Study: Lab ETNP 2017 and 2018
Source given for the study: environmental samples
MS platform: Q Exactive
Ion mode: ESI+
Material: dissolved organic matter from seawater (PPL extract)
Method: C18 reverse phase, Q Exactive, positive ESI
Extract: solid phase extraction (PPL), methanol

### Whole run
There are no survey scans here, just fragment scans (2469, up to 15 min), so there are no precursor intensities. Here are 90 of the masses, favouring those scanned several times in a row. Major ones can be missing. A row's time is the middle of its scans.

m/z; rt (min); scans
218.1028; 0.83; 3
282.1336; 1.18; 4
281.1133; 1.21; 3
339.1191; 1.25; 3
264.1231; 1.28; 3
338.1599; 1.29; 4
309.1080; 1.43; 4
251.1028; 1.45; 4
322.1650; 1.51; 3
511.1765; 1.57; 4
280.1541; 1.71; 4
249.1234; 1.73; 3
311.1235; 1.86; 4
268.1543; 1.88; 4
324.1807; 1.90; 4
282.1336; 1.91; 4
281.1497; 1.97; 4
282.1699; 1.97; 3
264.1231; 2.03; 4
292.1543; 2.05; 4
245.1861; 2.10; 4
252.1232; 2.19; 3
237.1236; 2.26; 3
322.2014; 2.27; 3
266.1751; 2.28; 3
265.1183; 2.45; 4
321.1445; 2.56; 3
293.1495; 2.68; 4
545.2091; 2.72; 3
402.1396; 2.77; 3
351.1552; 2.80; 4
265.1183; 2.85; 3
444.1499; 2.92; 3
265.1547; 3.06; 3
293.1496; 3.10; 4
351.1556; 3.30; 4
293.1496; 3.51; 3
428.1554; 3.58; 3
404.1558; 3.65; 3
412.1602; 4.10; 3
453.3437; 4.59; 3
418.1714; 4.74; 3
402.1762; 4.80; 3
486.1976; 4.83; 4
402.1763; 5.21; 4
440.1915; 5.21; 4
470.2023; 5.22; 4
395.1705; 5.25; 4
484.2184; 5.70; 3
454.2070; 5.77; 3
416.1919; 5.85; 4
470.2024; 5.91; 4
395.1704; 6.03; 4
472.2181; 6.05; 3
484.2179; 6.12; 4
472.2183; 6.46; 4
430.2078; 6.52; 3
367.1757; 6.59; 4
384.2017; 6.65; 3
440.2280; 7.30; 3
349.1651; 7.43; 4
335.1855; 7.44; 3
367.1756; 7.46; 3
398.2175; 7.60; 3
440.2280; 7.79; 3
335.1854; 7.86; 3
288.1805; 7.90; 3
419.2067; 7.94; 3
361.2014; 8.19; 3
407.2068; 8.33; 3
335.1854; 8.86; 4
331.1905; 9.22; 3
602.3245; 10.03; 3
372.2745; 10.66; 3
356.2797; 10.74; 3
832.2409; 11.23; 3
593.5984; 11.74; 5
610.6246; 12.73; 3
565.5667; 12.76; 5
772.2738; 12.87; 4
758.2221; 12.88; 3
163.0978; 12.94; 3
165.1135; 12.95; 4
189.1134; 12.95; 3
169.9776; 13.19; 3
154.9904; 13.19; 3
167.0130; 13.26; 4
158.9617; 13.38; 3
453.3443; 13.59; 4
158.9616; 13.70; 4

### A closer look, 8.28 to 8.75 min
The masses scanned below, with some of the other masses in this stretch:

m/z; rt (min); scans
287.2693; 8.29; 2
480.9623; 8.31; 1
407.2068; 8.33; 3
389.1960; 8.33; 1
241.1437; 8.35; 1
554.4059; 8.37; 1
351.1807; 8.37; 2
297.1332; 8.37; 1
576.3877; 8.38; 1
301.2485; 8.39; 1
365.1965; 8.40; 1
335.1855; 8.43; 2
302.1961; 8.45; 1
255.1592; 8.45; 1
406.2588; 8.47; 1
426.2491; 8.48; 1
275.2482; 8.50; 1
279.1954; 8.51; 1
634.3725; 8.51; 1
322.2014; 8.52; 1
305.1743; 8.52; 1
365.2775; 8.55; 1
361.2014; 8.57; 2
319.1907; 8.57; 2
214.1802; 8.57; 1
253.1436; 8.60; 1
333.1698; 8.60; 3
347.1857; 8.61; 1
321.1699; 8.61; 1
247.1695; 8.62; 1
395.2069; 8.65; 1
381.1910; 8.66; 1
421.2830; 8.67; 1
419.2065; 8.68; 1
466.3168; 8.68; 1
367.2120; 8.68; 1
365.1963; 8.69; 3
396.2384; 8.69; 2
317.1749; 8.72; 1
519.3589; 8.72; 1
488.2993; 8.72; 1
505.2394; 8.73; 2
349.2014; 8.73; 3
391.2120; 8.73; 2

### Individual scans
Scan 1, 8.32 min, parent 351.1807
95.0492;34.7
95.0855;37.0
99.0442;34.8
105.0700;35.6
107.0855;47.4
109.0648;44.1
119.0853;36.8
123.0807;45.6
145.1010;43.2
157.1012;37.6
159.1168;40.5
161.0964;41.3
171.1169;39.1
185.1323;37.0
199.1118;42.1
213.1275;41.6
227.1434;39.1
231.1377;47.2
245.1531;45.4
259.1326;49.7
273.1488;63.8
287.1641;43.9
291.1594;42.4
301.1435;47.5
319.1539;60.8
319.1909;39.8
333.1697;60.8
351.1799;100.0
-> The ion is C19H27O6+. Estimated probability 1.00.
Peak assignments:
95.0492 C6H7O+
95.0855 C7H11+
99.0442 C5H7O2+
105.0700 C8H9+
107.0855 C8H11+
109.0648 C7H9O+
119.0853 C9H11+
123.0807 C8H11O+
145.1010 C11H13+
157.1012 C12H13+
159.1168 C12H15+
161.0964 C11H13O+
171.1169 C13H15+
185.1323 C14H17+
199.1118 C14H15O+
213.1275 C15H17O+
227.1434 C16H19O+
231.1377 C15H19O2+
245.1531 C16H21O2+
259.1326 C16H19O3+ (loss of C3H8O3)
273.1488 C17H21O3+ (loss of C2H6O3)
287.1641 C18H23O3+ (loss of CH2O2 + H2O)
291.1594 C17H23O4+ (loss of C2H4O2)
301.1435 C18H21O4+
319.1539 C18H23O5+ (loss of CH4O)
333.1697 C19H25O5+ (loss of H2O)
351.1799 precursor

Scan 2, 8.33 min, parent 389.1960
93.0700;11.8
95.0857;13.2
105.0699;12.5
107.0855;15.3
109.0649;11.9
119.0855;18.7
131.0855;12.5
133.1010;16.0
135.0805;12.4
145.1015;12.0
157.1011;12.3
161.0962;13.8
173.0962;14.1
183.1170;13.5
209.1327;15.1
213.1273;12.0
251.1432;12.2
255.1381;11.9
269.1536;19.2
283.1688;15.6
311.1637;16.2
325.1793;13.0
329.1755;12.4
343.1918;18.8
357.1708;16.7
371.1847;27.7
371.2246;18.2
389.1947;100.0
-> The ion is C22H29O6+. Estimated probability 1.00.
Peak assignments:
93.0700 C7H9+
95.0857 C7H11+
105.0699 C8H9+
107.0855 C8H11+
109.0649 C7H9O+
119.0855 C9H11+
131.0855 C10H11+
133.1010 C10H13+
135.0805 C9H11O+
145.1015 C11H13+
157.1011 C12H13+
161.0962 C11H13O+
173.0962 C12H13O+
183.1170 C14H15+
209.1327 C16H17+
213.1273 C15H17O+
251.1432 C18H19O+
255.1381 C17H19O2+
269.1536 C18H21O2+
283.1688 C19H23O2+
311.1637 C20H23O3+ (loss of C2H6O3)
325.1793 C21H25O3+ (loss of CH2O2 + H2O)
329.1755 C20H25O4+ (loss of C2H4O2)
343.1918 C21H27O4+ (loss of CH2O2)
357.1708 C21H25O5+ (loss of CH4O)
371.1847 C22H27O5+ (loss of H2O)
389.1947 precursor

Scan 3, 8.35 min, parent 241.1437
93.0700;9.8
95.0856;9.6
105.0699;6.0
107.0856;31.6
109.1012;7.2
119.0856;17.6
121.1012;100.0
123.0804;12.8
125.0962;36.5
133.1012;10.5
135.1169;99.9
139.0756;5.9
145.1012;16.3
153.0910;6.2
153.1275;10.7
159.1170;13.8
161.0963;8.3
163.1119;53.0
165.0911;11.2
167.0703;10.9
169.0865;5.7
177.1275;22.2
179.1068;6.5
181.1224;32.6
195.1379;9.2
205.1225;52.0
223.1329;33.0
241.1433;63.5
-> C13H21O4+; most likely C13H20O4 as [M+H]+. No structure assigned. Estimated probability 0.96.
Peak assignments:
93.0700 C7H9+
95.0856 C7H11+
105.0699 C8H9+
107.0856 C8H11+
109.1012 C8H13+
119.0856 C9H11+
121.1012 C9H13+
123.0804 C8H11O+
125.0962 C8H13O+
133.1012 C10H13+
135.1169 C10H15+
139.0756 C8H11O2+
145.1012 C11H13+
153.0910 C9H13O2+ (loss of C4H8O2)
153.1275 C10H17O+ (loss of C3H4O3)
159.1170 C12H15+
161.0963 C11H13O+
163.1119 C11H15O+ (loss of C2H6O3)
165.0911 C10H13O2+ (loss of C3H8O2)
167.0703 C9H11O3+ (loss of C4H10O)
169.0865 C9H13O3+ (loss of C4H8O)
177.1275 C12H17O+ (loss of CH2O2 + H2O)
179.1068 C11H15O2+ (loss of C2H6O2)
181.1224 C11H17O2+ (loss of C2H4O2)
195.1379 C12H19O2+ (loss of CH2O2)
205.1225 C13H17O2+ (loss of 2 H2O)
223.1329 C13H19O3+ (loss of H2O)
241.1433 precursor

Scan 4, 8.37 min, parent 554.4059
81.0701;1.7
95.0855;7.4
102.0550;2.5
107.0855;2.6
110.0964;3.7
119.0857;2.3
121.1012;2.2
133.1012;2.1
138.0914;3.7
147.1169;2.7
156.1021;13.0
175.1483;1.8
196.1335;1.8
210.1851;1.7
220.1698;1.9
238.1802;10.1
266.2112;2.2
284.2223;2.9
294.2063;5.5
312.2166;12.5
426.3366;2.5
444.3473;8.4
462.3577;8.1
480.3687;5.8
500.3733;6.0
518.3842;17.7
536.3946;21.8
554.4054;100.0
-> The ion is C31H56NO7+. Estimated probability 0.91.
Peak assignments:
81.0701 C6H9+
95.0855 C7H11+
102.0550 C4H8NO2+
107.0855 C8H11+
110.0964 C7H12N+
119.0857 C9H11+
121.1012 C9H13+
133.1012 C10H13+
138.0914 C8H12NO+
147.1169 C11H15+
156.1021 C8H14NO2+
175.1483 C13H19+
196.1335 C11H18NO2+
210.1851 C13H24NO+
220.1698 C14H22NO+
238.1802 C14H24NO2+
266.2112 C16H28NO2+
284.2223 C16H30NO3+
294.2063 C17H28NO3+
312.2166 C17H30NO4+
426.3366 C28H44NO2+
444.3473 C28H46NO3+
462.3577 C28H48NO4+ (loss of C3H8O3)
480.3687 C28H50NO5+ (loss of C3H6O2)
500.3733 C31H50NO4+ (loss of 3 H2O)
518.3842 C31H52NO5+ (loss of 2 H2O)
536.3946 C31H54NO6+ (loss of H2O)
554.4054 precursor

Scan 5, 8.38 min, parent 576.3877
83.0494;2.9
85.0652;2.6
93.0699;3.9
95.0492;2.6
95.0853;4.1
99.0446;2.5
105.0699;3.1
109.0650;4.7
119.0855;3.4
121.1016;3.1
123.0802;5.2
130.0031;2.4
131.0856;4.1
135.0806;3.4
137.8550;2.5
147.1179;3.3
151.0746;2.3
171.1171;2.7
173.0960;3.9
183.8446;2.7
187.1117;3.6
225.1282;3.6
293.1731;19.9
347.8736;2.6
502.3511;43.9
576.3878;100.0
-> C31H55NNaO7+; most likely C31H55NO7 as [M+Na]+. No structure assigned. Estimated probability 0.83.
Peak assignments:
83.0494 C5H7O+
85.0652 C5H9O+
93.0699 C7H9+
95.0492 C6H7O+
95.0853 C7H11+
99.0446 C5H7O2+
105.0699 C8H9+
109.0650 C7H9O+
119.0855 C9H11+
121.1016 C9H13+
123.0802 C8H11O+
131.0856 C10H11+
135.0806 C9H11O+
151.0746 C9H11O2+
171.1171 C13H15+
173.0960 C12H13O+
187.1117 C13H15O+
225.1282 C16H17O+
293.1731 C15H26NaO4+
576.3878 precursor

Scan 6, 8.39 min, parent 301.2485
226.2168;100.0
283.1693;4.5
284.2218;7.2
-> C16H33N2O3+ fits the precursor's mass; [M+H]+ of C16H32N2O3. Structure not assigned.
Peak assignments:
226.2168 C14H28NO+ (loss of C2H5NO2)
284.2218 C16H30NO3+ (loss of NH3)

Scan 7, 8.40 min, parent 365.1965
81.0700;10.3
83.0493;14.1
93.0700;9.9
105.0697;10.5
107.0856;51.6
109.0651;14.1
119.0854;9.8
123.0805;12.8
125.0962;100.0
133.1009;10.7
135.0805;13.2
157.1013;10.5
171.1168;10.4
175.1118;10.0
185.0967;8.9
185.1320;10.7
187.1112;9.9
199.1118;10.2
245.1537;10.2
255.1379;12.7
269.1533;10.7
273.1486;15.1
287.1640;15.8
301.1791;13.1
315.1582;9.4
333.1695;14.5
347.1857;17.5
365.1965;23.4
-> C20H29O6+; most likely C20H28O6 as [M+H]+. No structure assigned. Estimated probability 0.91.
Peak assignments:
81.0700 C6H9+
83.0493 C5H7O+
93.0700 C7H9+
105.0697 C8H9+
107.0856 C8H11+
109.0651 C7H9O+
119.0854 C9H11+
123.0805 C8H11O+
125.0962 C8H13O+
133.1009 C10H13+
135.0805 C9H11O+
157.1013 C12H13+
171.1168 C13H15+
175.1118 C12H15O+
185.0967 C13H13O+
185.1320 C14H17+
187.1112 C13H15O+
199.1118 C14H15O+
245.1537 C16H21O2+
255.1379 C17H19O2+
269.1533 C18H21O2+
273.1486 C17H21O3+ (loss of C3H8O3)
287.1640 C18H23O3+ (loss of C2H6O3)
301.1791 C19H25O3+ (loss of CH2O2 + H2O)
315.1582 C19H23O4+
333.1695 C19H25O5+ (loss of CH4O)
347.1857 C20H27O5+ (loss of H2O)
365.1965 precursor

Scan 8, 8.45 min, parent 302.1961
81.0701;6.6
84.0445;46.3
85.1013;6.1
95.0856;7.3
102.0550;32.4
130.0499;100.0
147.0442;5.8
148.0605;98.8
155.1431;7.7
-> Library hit: Glu-C10:0; C15H27NO5; [M+H]+; CCCCCCCCCC(=O)NC(CCC(=O)O)C(=O)O.
Peak assignments:
81.0701 C6H9+
84.0445 C4H6NO+
85.1013 C6H13+
95.0856 C7H11+
102.0550 C4H8NO2+
130.0499 C5H8NO3+
148.0605 C5H10NO4+
155.1431 C10H19O+

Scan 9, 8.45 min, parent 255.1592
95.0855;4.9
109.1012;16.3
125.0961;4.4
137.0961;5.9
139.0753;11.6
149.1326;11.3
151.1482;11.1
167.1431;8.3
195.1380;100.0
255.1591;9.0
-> The ion is C14H23O4+. Estimated probability 0.99.
Peak assignments:
95.0855 C7H11+
109.1012 C8H13+
125.0961 C8H13O+
137.0961 C9H13O+
139.0753 C8H11O2+
149.1326 C11H17+
151.1482 C11H19+
167.1431 C11H19O+ (loss of C3H4O3)
195.1380 C12H19O2+ (loss of C2H4O2)
255.1591 precursor

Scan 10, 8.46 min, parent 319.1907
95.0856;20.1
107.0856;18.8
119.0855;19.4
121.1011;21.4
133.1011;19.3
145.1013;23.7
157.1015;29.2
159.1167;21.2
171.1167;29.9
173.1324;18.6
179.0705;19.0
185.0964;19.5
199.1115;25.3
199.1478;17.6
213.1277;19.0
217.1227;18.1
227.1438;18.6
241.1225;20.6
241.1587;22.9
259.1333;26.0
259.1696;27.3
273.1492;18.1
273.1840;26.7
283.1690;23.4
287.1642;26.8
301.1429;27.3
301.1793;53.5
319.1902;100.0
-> The ion is C19H27O4+. Estimated probability 1.00.
Peak assignments:
95.0856 C7H11+
107.0856 C8H11+
119.0855 C9H11+
121.1011 C9H13+
133.1011 C10H13+
145.1013 C11H13+
157.1015 C12H13+
159.1167 C12H15+
171.1167 C13H15+
173.1324 C13H17+
179.0705 C10H11O3+
185.0964 C13H13O+
199.1115 C14H15O+
199.1478 C15H19+
213.1277 C15H17O+
217.1227 C14H17O2+
227.1438 C16H19O+ (loss of C3H8O3)
241.1225 C16H17O2+
241.1587 C17H21O+ (loss of C2H6O3)
259.1333 C16H19O3+ (loss of C3H8O)
259.1696 C17H23O2+ (loss of C2H4O2)
273.1492 C17H21O3+ (loss of C2H6O)
273.1840 C18H25O2+ (loss of CH2O2)
283.1690 C19H23O2+ (loss of 2 H2O)
287.1642 C18H23O3+ (loss of CH4O)
301.1793 C19H25O3+ (loss of H2O)
319.1902 precursor

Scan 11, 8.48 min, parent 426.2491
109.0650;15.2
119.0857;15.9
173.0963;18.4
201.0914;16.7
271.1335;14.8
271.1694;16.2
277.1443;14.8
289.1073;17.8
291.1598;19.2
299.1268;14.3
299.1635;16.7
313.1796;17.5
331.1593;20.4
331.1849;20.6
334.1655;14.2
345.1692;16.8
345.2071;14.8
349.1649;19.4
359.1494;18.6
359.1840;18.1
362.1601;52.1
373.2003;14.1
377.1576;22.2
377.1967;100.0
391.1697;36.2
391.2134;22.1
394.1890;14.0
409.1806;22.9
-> C22H36NO7+; most likely C22H32O7 as [M+NH4]+. No structure assigned. Estimated probability 0.96.
Peak assignments:
109.0650 C7H9O+
119.0857 C9H11+
173.0963 C12H13O+
201.0914 C13H13O2+
277.1443 C16H21O4+
291.1598 C17H23O4+
299.1635 C19H23O3+
313.1796 C20H25O3+
345.1692 C20H25O5+
345.2071 C21H29O4+
349.1649 C19H25O6+
359.1840 C21H27O5+
373.2003 C22H29O5+ (loss of 2 H2O + NH3)
377.1967 C21H29O6+

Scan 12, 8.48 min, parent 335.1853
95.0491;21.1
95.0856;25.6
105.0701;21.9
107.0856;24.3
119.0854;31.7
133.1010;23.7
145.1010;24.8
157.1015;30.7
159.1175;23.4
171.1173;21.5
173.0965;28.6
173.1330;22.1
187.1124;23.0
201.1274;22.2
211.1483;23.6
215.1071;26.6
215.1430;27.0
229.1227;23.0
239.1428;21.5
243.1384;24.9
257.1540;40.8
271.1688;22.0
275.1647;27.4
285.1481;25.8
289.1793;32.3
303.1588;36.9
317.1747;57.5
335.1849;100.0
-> The ion is C19H27O5+. Estimated probability 1.00.
Peak assignments:
95.0491 C6H7O+
95.0856 C7H11+
105.0701 C8H9+
107.0856 C8H11+
119.0854 C9H11+
133.1010 C10H13+
145.1010 C11H13+
157.1015 C12H13+
159.1175 C12H15+
171.1173 C13H15+
173.0965 C12H13O+
173.1330 C13H17+
187.1124 C13H15O+
201.1274 C14H17O+
211.1483 C16H19+
215.1071 C14H15O2+
215.1430 C15H19O+
229.1227 C15H17O2+
239.1428 C17H19O+
243.1384 C16H19O2+ (loss of C3H8O3)
257.1540 C17H21O2+ (loss of C2H6O3)
271.1688 C18H23O2+ (loss of CH2O2 + H2O)
275.1647 C17H23O3+ (loss of C2H4O2)
285.1481 C18H21O3+
289.1793 C18H25O3+ (loss of CH2O2)
303.1588 C18H23O4+ (loss of CH4O)
317.1747 C19H25O4+ (loss of H2O)
335.1849 precursor

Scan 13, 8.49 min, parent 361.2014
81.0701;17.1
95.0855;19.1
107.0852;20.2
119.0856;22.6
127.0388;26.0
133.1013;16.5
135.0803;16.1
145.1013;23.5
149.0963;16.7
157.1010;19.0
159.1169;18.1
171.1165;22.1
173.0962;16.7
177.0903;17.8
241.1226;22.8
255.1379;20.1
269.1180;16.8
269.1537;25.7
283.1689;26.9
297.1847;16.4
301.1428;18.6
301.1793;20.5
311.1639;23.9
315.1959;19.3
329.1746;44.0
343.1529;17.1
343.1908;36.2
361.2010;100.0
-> The ion is C21H29O5+. Estimated probability 1.00.
Peak assignments:
81.0701 C6H9+
95.0855 C7H11+
107.0852 C8H11+
119.0856 C9H11+
127.0388 C6H7O3+
133.1013 C10H13+
135.0803 C9H11O+
145.1013 C11H13+
149.0963 C10H13O+
157.1010 C12H13+
159.1169 C12H15+
171.1165 C13H15+
173.0962 C12H13O+
177.0903 C11H13O2+
241.1226 C16H17O2+
255.1379 C17H19O2+
269.1537 C18H21O2+ (loss of C3H8O3)
283.1689 C19H23O2+ (loss of C2H6O3)
297.1847 C20H25O2+ (loss of CH2O2 + H2O)
301.1428 C18H21O4+ (loss of C3H8O)
301.1793 C19H25O3+ (loss of C2H4O2)
311.1639 C20H23O3+
315.1959 C20H27O3+ (loss of CH2O2)
329.1746 C20H25O4+ (loss of CH4O)
343.1908 C21H27O4+ (loss of H2O)
361.2010 precursor

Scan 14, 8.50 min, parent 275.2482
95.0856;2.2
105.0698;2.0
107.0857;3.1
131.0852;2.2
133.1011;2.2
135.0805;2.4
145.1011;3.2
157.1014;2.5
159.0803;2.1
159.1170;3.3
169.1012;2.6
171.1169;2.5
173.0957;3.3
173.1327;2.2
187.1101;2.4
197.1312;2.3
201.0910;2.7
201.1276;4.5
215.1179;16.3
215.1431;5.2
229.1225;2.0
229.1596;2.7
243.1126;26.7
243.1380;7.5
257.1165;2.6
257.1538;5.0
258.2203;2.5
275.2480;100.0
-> Low-mass fragments fit 173.1327 C13H17+, 159.1170 C12H15+, 145.1011 C11H13+, 133.1011 C10H13+, 131.0852 C10H11+, 107.0857 C8H11+, 105.0698 C8H9+, 95.0856 C7H11+. Formula: undetermined. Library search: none.

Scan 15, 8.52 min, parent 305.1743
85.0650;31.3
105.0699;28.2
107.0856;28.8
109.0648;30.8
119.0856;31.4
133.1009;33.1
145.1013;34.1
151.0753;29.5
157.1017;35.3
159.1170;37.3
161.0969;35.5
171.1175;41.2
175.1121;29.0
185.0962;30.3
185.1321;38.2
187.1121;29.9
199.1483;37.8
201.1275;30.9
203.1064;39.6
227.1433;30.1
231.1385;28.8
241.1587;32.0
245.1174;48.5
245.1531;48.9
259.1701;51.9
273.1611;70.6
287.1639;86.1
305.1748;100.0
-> The ion is C18H25O4+. Estimated probability 1.00.
Peak assignments:
85.0650 C5H9O+
105.0699 C8H9+
107.0856 C8H11+
109.0648 C7H9O+
119.0856 C9H11+
133.1009 C10H13+
145.1013 C11H13+
151.0753 C9H11O2+
157.1017 C12H13+
159.1170 C12H15+
161.0969 C11H13O+
171.1175 C13H15+
175.1121 C12H15O+
185.0962 C13H13O+
185.1321 C14H17+
187.1121 C13H15O+
199.1483 C15H19+
201.1275 C14H17O+
203.1064 C13H15O2+
227.1433 C16H19O+ (loss of C2H6O3)
231.1385 C15H19O2+ (loss of C3H6O2)
241.1587 C17H21O+ (loss of CH2O2 + H2O)
245.1174 C15H17O3+ (loss of C3H8O)
245.1531 C16H21O2+ (loss of C2H4O2)
259.1701 C17H23O2+ (loss of CH2O2)
287.1639 C18H23O3+ (loss of H2O)
305.1748 precursor

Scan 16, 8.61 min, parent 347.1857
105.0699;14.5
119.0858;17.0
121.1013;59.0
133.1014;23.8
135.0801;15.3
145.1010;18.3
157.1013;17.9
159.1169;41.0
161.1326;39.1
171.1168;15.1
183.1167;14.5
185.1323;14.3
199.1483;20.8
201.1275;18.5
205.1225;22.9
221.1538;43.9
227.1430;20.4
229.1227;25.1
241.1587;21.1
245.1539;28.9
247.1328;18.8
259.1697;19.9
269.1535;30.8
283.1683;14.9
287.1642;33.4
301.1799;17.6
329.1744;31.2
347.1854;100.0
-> The ion is C20H27O5+. Estimated probability 1.00.
Peak assignments:
105.0699 C8H9+
119.0858 C9H11+
121.1013 C9H13+
133.1014 C10H13+
135.0801 C9H11O+
145.1010 C11H13+
157.1013 C12H13+
159.1169 C12H15+
161.1326 C12H17+
171.1168 C13H15+
183.1167 C14H15+
185.1323 C14H17+
199.1483 C15H19+
201.1275 C14H17O+
205.1225 C13H17O2+
221.1538 C14H21O2+
227.1430 C16H19O+
229.1227 C15H17O2+
241.1587 C17H21O+
245.1539 C16H21O2+
247.1328 C15H19O3+
259.1697 C17H23O2+ (loss of C3H4O3)
269.1535 C18H21O2+ (loss of C2H6O3)
283.1683 C19H23O2+ (loss of CH2O2 + H2O)
287.1642 C18H23O3+ (loss of C2H4O2)
301.1799 C19H25O3+ (loss of CH2O2)
329.1744 C20H25O4+ (loss of H2O)
347.1854 precursor

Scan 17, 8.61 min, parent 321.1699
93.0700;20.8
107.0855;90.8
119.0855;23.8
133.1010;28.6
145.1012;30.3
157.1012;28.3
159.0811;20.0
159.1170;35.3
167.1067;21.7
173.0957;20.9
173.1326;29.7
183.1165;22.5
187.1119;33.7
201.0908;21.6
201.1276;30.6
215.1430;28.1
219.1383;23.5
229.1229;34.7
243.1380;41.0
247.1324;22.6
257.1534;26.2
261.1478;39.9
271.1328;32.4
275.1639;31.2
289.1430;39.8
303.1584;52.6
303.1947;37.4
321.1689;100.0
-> C18H25O5+; most likely C18H24O5 as [M+H]+. No structure assigned. Estimated probability 0.85.
Peak assignments:
93.0700 C7H9+
107.0855 C8H11+
119.0855 C9H11+
133.1010 C10H13+
145.1012 C11H13+
157.1012 C12H13+
159.0811 C11H11O+
159.1170 C12H15+
167.1067 C10H15O2+
173.0957 C12H13O+
173.1326 C13H17+
183.1165 C14H15+
187.1119 C13H15O+
201.0908 C13H13O2+
201.1276 C14H17O+
215.1430 C15H19O+
219.1383 C14H19O2+
229.1229 C15H17O2+ (loss of C3H8O3)
243.1380 C16H19O2+ (loss of C2H6O3)
247.1324 C15H19O3+ (loss of C3H6O2)
257.1534 C17H21O2+ (loss of CH2O2 + H2O)
261.1478 C16H21O3+ (loss of C2H4O2)
271.1328 C17H19O3+
275.1639 C17H23O3+ (loss of CH2O2)
289.1430 C17H21O4+ (loss of CH4O)
303.1584 C18H23O4+ (loss of H2O)
321.1689 precursor

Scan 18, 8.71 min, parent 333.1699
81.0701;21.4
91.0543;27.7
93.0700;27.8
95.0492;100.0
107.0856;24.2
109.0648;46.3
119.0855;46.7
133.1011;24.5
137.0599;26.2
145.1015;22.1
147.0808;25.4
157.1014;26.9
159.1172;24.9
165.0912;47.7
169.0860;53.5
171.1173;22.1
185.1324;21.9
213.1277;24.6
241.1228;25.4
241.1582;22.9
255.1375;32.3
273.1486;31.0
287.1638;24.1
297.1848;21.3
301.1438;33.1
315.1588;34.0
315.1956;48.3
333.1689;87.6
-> The ion is C19H25O5+. Estimated probability 0.99.
Peak assignments:
81.0701 C6H9+
91.0543 C7H7+
93.0700 C7H9+
95.0492 C6H7O+
107.0856 C8H11+
109.0648 C7H9O+
119.0855 C9H11+
133.1011 C10H13+
137.0599 C8H9O2+
145.1015 C11H13+
147.0808 C10H11O+
157.1014 C12H13+
159.1172 C12H15+
165.0912 C10H13O2+
169.0860 C9H13O3+
171.1173 C13H15+
185.1324 C14H17+
213.1277 C15H17O+
241.1228 C16H17O2+ (loss of C3H8O3)
241.1582 C17H21O+ (loss of C2H4O4)
255.1375 C17H19O2+ (loss of C2H6O3)
273.1486 C17H21O3+ (loss of C2H4O2)
287.1638 C18H23O3+ (loss of CH2O2)
301.1438 C18H21O4+ (loss of CH4O)
315.1588 C19H23O4+ (loss of H2O)
333.1689 precursor

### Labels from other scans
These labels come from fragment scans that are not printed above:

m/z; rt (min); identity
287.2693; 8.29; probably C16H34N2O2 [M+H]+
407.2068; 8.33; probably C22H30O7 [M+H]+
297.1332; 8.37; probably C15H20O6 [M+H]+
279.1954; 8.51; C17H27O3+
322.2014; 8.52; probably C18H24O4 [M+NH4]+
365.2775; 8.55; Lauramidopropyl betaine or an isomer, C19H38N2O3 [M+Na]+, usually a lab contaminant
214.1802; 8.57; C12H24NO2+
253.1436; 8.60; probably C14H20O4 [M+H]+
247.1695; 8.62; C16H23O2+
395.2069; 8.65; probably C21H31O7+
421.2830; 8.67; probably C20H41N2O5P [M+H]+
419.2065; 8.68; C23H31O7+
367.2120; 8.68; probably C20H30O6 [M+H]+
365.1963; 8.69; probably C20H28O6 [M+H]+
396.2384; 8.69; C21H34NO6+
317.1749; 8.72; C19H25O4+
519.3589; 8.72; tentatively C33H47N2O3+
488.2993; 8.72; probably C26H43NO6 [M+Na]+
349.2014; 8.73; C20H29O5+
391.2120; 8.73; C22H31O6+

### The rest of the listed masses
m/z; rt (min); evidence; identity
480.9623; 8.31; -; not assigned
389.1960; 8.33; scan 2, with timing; probably [M+H-H2O]+ of the molecule that gives 407.2068 (C22H30O7)
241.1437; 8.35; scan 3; probably C13H20O4 [M+H]+
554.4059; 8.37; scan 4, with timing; probably [M+H]+ of the molecule that gives 576.3877 (C31H55NO7)
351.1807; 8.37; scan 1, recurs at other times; C19H27O6+ (perhaps background, or a peak's tail)
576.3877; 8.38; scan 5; probably C31H55NO7 [M+Na]+
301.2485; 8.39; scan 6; probably C16H32N2O3 [M+H]+
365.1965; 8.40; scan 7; probably C20H28O6 [M+H]+
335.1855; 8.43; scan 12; C19H27O5+
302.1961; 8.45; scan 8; putatively Glu-C10:0, C15H27NO5 [M+H]+
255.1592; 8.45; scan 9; C14H23O4+
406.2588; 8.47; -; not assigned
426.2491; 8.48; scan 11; probably C22H32O7 [M+NH4]+
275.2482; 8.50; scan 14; not assigned
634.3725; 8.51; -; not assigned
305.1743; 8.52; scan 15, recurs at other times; C18H25O4+ (perhaps background, or a peak's tail)
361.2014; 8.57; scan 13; C21H29O5+
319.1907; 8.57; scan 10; C19H27O4+
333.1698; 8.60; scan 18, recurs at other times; C19H25O5+ (perhaps background, or a peak's tail)
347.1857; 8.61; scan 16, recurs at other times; C20H27O5+ (perhaps background, or a peak's tail)
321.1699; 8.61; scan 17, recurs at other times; probably C18H24O5 [M+H]+ (perhaps background, or a peak's tail)
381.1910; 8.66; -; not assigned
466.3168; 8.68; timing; probably [M+H]+ of the molecule that gives 488.2993 (C26H43NO6)
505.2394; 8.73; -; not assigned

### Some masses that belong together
- At 8.33 min, 2 masses probably come from one molecule, C22H30O7: 407.2068 [M+H]+ and 389.1960 [M+H-H2O]+.
- At 8.38 min, 2 masses probably come from one molecule, C31H55NO7: 576.3877 [M+Na]+ and 554.4059 [M+H]+.
- At 8.72 min, 2 masses probably come from one molecule, C26H43NO6: 488.2993 [M+Na]+ and 466.3168 [M+H]+.